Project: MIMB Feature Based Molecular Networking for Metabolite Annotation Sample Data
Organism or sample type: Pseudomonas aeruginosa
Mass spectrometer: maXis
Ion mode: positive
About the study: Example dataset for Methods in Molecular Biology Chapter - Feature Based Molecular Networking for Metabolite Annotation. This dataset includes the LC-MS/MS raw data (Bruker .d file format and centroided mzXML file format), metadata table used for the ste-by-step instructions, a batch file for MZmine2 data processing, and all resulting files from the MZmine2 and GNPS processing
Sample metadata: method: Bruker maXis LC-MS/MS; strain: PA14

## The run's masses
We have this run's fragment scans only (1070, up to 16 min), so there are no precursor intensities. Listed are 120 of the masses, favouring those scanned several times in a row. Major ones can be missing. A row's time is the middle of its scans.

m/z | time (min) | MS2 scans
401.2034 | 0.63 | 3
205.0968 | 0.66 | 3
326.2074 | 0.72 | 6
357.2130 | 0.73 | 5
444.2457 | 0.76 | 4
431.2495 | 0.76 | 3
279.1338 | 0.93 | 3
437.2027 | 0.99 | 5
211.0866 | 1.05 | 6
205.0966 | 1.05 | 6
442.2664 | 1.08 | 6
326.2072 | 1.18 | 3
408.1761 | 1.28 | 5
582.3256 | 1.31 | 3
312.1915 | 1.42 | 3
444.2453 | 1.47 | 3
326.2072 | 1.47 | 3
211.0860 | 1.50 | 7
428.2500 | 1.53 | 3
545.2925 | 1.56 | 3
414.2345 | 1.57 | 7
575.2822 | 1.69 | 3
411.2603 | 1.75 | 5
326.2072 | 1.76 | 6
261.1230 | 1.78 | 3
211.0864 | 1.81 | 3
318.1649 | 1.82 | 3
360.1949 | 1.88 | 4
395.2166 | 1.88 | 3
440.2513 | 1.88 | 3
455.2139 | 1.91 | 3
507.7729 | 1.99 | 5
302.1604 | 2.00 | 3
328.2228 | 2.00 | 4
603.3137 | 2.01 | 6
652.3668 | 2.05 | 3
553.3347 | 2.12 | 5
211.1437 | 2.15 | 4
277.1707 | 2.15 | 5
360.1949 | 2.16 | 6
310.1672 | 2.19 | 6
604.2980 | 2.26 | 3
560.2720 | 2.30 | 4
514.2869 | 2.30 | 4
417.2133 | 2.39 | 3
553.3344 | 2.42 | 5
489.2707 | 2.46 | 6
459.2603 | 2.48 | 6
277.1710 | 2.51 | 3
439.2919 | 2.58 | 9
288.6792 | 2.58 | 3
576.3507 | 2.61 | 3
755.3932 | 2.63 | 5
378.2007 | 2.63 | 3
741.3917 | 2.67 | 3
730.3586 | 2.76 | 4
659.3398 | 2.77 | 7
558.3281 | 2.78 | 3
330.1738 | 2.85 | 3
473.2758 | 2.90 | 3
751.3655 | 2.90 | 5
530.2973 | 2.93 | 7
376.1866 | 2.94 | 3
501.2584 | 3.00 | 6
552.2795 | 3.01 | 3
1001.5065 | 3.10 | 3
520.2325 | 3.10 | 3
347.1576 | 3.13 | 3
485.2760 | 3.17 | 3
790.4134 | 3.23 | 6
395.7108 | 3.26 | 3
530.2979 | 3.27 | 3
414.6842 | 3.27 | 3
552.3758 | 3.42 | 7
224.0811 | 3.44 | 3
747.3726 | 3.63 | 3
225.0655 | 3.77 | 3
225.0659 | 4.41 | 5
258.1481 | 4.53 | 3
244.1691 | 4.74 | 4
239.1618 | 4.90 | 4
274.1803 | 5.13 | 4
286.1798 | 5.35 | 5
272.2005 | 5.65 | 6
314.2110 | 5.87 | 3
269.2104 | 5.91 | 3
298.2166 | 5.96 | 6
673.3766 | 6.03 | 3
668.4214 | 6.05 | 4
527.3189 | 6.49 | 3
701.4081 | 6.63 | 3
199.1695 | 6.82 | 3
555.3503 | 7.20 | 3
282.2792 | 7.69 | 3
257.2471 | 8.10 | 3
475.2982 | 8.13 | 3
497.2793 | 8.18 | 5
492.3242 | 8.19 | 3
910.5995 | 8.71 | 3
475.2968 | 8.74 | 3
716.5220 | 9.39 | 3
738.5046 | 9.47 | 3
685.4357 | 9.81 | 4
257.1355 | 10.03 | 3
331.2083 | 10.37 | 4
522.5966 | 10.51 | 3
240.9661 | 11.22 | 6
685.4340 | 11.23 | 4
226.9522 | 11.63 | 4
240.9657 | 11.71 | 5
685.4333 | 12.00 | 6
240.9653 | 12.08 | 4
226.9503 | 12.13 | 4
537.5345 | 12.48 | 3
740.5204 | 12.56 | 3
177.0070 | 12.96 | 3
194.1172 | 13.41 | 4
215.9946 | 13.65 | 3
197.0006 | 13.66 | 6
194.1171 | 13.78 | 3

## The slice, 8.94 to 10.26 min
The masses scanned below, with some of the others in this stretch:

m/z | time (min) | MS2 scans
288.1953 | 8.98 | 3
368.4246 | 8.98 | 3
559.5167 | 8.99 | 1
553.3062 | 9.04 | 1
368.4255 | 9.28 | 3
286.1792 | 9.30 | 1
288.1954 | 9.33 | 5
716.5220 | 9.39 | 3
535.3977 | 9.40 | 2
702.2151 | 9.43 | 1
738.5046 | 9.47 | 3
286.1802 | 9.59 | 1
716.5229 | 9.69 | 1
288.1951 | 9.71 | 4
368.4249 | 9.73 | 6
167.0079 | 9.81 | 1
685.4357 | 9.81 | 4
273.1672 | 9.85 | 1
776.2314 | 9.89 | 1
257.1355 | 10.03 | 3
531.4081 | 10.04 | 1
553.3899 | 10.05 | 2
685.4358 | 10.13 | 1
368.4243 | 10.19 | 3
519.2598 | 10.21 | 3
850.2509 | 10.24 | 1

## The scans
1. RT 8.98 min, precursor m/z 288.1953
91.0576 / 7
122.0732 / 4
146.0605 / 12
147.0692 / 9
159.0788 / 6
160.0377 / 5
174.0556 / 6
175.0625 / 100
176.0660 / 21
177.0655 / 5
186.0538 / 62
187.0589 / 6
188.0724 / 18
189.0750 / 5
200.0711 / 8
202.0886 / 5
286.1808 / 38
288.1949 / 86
Ion formula C18H26NO2+; adduct and structure open. A better scan would help confirm this.

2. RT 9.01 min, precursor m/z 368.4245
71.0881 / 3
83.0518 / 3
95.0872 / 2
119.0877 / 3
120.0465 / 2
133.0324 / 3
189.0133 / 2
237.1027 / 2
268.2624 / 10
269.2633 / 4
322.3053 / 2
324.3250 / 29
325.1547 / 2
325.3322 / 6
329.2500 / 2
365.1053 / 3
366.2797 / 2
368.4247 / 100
Best ion formula, uncertain: C25H54N+.

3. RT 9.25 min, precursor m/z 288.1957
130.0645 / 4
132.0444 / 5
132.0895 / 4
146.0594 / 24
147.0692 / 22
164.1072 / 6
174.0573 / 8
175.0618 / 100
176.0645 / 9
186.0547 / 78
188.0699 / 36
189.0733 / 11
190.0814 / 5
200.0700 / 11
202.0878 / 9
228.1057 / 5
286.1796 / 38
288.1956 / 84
Ion formula C18H26NO2+; adduct and structure open.

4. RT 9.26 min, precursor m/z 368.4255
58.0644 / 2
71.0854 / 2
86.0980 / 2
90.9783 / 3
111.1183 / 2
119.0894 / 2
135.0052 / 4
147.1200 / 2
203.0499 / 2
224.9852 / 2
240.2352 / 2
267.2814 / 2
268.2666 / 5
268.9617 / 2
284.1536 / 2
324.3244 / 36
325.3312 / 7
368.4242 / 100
By mass alone: 71.0854 C5H11+, 58.0644 C3H8N+. No confident formula. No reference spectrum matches.

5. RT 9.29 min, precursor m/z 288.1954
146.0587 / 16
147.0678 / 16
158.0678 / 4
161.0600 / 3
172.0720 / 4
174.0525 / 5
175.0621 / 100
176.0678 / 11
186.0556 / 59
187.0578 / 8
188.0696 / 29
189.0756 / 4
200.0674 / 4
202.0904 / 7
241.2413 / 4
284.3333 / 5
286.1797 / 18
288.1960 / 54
Ion formula C18H26NO2+; adduct and structure open. A better scan would help confirm this. (p = 0.95).
Peak assignments: m/z 147.0678 C9H9NO+•; m/z 175.0621 C10H9NO2+•; m/z 188.0696 C11H10NO2+; m/z 288.1960 precursor

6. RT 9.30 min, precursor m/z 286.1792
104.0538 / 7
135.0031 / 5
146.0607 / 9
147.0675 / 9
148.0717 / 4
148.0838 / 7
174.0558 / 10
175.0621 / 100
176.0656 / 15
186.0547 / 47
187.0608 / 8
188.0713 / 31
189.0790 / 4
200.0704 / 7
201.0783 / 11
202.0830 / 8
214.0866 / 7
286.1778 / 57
Candidate ion formulas, none certain: C18H24NO2+, score 0.78. Top candidate: [M+H]+ of C18H23NO2. Under C18H24NO2+: fragments: 214.0866 C13H12NO2+, 200.0704 C12H10NO2+, 188.0713 C11H10NO2+, 186.0547 C11H8NO2+, 174.0558 C10H8NO2+, 146.0607 C9H8NO+. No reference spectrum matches.

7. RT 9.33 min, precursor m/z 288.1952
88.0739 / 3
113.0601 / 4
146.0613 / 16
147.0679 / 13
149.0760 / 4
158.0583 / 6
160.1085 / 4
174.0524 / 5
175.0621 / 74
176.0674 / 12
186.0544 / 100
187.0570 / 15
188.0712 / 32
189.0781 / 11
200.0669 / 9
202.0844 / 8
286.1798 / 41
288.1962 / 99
Ion formula C18H26NO2+; adduct and structure open. A better scan would help confirm this.

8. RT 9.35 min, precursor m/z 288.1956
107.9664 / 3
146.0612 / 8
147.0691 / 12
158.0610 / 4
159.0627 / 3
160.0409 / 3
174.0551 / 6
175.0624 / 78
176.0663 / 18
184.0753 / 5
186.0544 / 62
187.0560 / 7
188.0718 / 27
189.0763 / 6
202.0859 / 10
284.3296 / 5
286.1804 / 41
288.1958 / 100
Ion formula C18H26NO2+; adduct and structure open.

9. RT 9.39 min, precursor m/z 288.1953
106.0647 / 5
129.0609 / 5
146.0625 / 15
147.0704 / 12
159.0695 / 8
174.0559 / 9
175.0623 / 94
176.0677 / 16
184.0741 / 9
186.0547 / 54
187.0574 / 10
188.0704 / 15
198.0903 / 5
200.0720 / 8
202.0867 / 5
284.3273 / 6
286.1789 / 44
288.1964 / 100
Ion formula C18H26NO2+; adduct and structure open.

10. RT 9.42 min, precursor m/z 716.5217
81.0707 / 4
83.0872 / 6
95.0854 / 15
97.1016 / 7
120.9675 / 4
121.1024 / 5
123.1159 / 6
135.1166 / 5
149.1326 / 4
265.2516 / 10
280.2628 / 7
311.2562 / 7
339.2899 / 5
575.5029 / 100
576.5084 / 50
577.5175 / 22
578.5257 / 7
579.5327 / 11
phosphatidylethanolamine; PE 34:2; C39H74NO8P; [M+H]+.
Peak assignments: m/z 81.0707 C6H9+; m/z 95.0854 C7H11+; m/z 97.1016 C7H13+; m/z 123.1159 C9H15+; m/z 135.1166 C10H15+; m/z 265.2516 C18H33O+; m/z 280.2628 C18H34NO+; m/z 339.2899 C21H39O3+; m/z 575.5029 C37H67O4+; m/z 576.5084 C33H71NO4P+; m/z 577.5175 C37H69O4+; m/z 579.5327 C37H71O4+

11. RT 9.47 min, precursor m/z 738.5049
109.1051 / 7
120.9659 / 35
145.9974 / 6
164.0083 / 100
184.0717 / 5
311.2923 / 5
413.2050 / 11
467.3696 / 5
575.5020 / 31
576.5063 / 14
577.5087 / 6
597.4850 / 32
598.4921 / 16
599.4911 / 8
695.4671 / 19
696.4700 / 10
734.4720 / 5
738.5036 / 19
Comes out with scan 10, and together they fit one molecule, C39H74NO8P, as [M+H]+ there and [M+Na]+ here. Likely the lipid PE 34:2 (C39H74NO8P, [M+Na]+). Another ion of the same compound would help confirm this. (p = 0.74).
Peak assignments: m/z 145.9974 C2H6NNaO3P+; m/z 164.0083 C2H8NNaO4P+; m/z 467.3696 C26H52NaO5+; m/z 597.4850 C37H66NaO4+; m/z 598.4921 C33H70NNaO4P+; m/z 695.4671 C37H69NaO8P+; m/z 738.5036 precursor

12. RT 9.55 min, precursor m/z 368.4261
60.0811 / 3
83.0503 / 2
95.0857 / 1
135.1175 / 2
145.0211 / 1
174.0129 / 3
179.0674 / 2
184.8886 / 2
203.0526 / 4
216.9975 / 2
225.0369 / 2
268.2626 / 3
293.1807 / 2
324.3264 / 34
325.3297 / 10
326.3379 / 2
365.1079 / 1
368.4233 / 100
By mass alone: 135.1175 C10H15+, 60.0811 C3H10N+. No confident formula. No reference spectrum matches.

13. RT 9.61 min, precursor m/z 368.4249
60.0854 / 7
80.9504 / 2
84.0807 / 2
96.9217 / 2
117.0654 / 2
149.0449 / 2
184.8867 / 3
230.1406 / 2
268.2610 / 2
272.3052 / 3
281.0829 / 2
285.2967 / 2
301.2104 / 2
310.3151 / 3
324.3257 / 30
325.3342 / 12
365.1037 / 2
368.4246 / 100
Best ion formula, uncertain: C25H54N+.

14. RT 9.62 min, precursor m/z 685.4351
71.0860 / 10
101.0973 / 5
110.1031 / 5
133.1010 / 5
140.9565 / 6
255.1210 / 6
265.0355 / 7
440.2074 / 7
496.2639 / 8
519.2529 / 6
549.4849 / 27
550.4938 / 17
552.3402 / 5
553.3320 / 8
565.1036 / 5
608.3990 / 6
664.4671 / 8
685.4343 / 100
By mass alone: 133.1010 C10H13+, 71.0860 C5H11+. No confident formula. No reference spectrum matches.

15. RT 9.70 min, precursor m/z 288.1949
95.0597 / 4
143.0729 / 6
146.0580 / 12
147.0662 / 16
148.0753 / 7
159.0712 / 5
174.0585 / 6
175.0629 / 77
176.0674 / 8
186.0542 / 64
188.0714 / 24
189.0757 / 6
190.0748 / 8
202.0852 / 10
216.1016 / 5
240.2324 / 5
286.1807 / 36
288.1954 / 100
Ion formula C18H26NO2+; adduct and structure open.

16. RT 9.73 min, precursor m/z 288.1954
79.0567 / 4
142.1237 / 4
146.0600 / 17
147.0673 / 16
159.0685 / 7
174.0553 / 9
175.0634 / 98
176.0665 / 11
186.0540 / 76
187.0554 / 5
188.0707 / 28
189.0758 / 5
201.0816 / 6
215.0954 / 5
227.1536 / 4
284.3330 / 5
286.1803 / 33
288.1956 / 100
Ion formula C18H26NO2+; adduct and structure open. (p = 1.00).
Peak assignments: m/z 142.1237 C8H16NO+; m/z 146.0600 C9H8NO+; m/z 147.0673 C9H9NO+•; m/z 174.0553 C10H8NO2+; m/z 175.0634 C10H9NO2+•; m/z 188.0707 C11H10NO2+; m/z 288.1956 precursor

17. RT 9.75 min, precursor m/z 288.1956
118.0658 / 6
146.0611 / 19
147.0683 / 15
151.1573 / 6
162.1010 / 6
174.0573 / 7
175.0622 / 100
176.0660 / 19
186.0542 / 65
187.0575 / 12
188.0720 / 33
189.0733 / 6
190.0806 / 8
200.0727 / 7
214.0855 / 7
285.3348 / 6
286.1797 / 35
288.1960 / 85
Ion formula C18H26NO2+; adduct and structure open. (p = 1.00).
Peak assignments: m/z 118.0658 C8H8N+; m/z 146.0611 C9H8NO+; m/z 147.0683 C9H9NO+•; m/z 175.0622 C10H9NO2+•; m/z 188.0720 C11H10NO2+; m/z 288.1960 precursor

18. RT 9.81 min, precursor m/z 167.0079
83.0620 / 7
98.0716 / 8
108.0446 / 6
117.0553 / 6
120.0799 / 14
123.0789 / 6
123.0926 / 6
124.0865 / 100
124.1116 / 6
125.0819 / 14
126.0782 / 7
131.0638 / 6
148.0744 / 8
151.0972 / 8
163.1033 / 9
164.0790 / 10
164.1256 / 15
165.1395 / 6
No confident formula. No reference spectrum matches.

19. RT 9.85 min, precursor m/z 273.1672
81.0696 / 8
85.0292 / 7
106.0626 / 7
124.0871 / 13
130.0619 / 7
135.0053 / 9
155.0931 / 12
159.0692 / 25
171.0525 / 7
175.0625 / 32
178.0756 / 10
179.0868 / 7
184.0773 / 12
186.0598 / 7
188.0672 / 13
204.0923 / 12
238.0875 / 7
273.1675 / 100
By mass alone: 81.0696 C6H9+. No confident formula. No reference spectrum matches.

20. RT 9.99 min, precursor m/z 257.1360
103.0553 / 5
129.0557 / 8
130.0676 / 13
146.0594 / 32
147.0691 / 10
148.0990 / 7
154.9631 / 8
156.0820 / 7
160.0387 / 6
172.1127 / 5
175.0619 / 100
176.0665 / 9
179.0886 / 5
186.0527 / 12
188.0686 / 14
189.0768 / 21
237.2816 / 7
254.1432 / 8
By mass alone: 103.0553 C8H7+. No confident formula. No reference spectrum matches.

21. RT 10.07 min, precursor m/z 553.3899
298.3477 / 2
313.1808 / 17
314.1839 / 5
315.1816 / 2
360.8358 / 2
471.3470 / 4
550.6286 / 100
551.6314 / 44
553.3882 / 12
Best ion formula, uncertain: C30H58NaO5S+. A better scan would help confirm this. Much of the strong signal is not assigned to this ion.

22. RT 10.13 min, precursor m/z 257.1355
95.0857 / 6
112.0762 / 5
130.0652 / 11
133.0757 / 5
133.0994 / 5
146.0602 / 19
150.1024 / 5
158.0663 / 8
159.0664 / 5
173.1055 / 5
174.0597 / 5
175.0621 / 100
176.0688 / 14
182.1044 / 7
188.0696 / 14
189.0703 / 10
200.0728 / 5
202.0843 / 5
By mass alone: 150.1024 C8H12N3+, 130.0652 C9H8N+, 95.0857 C7H11+. No confident formula. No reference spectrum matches.

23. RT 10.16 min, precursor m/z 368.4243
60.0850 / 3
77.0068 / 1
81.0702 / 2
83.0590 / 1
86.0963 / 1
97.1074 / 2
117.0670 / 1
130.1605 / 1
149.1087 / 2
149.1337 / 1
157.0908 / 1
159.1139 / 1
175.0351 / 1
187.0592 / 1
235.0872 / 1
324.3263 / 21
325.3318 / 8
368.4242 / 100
By mass alone: 86.0963 C5H12N+, 81.0702 C6H9+. No confident formula. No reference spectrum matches.

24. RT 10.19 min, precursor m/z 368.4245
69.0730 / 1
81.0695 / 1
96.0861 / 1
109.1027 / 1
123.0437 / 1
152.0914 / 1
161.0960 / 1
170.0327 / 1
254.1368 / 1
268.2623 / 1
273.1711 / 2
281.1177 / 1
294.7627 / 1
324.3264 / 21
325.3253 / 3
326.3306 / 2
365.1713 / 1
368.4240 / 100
Best ion formula, uncertain: C25H54N+.

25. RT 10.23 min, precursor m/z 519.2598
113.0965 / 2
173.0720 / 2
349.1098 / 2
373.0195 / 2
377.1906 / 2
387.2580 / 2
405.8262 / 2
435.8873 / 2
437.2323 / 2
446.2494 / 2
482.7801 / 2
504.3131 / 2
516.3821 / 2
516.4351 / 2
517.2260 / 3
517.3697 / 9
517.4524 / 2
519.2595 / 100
By mass alone: 113.0965 C7H13O+. No confident formula. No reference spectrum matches.

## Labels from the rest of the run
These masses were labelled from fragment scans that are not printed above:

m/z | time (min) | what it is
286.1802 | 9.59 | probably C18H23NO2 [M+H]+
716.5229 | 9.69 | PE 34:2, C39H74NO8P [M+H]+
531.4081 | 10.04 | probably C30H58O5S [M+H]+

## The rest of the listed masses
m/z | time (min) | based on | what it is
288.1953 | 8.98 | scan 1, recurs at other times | probably C18H26NO2+ (perhaps background, or a peak's tail)
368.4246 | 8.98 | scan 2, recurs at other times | tentatively C25H54N+ (perhaps background, or a peak's tail)
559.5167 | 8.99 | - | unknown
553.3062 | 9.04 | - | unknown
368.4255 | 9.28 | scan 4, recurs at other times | unknown (perhaps background, or a peak's tail)
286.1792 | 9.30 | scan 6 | unknown
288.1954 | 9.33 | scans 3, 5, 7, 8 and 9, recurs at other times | probably C18H26NO2+ (perhaps background, or a peak's tail)
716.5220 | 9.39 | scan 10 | PE 34:2, C39H74NO8P [M+H]+
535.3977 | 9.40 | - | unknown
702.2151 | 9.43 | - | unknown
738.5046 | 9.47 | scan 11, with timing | probably [M+Na]+ of the molecule that gives 716.5220 (PE 34:2)
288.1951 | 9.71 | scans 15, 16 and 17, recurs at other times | probably C18H26NO2+ (perhaps background, or a peak's tail)
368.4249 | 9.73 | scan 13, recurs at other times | tentatively C25H54N+ (perhaps background, or a peak's tail)
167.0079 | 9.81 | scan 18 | unknown
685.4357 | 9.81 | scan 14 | unknown
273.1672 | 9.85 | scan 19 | unknown
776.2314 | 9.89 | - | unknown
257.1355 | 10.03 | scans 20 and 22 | unknown
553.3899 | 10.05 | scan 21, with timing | probably [M+Na]+ of the molecule that gives 531.4081 (C30H58O5S)
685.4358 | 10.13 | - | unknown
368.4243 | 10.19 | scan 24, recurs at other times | tentatively C25H54N+ (perhaps background, or a peak's tail)
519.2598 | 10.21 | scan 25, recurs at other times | unknown (perhaps background, or a peak's tail)
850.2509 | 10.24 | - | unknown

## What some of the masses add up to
- At 9.39 min, 2 masses probably come from one molecule, PE 34:2 (C39H74NO8P): 716.5220 [M+H]+ and 738.5046 [M+Na]+.
- At 10.04 min, 2 masses probably come from one molecule, C30H58O5S: 531.4081 [M+H]+ and 553.3899 [M+Na]+.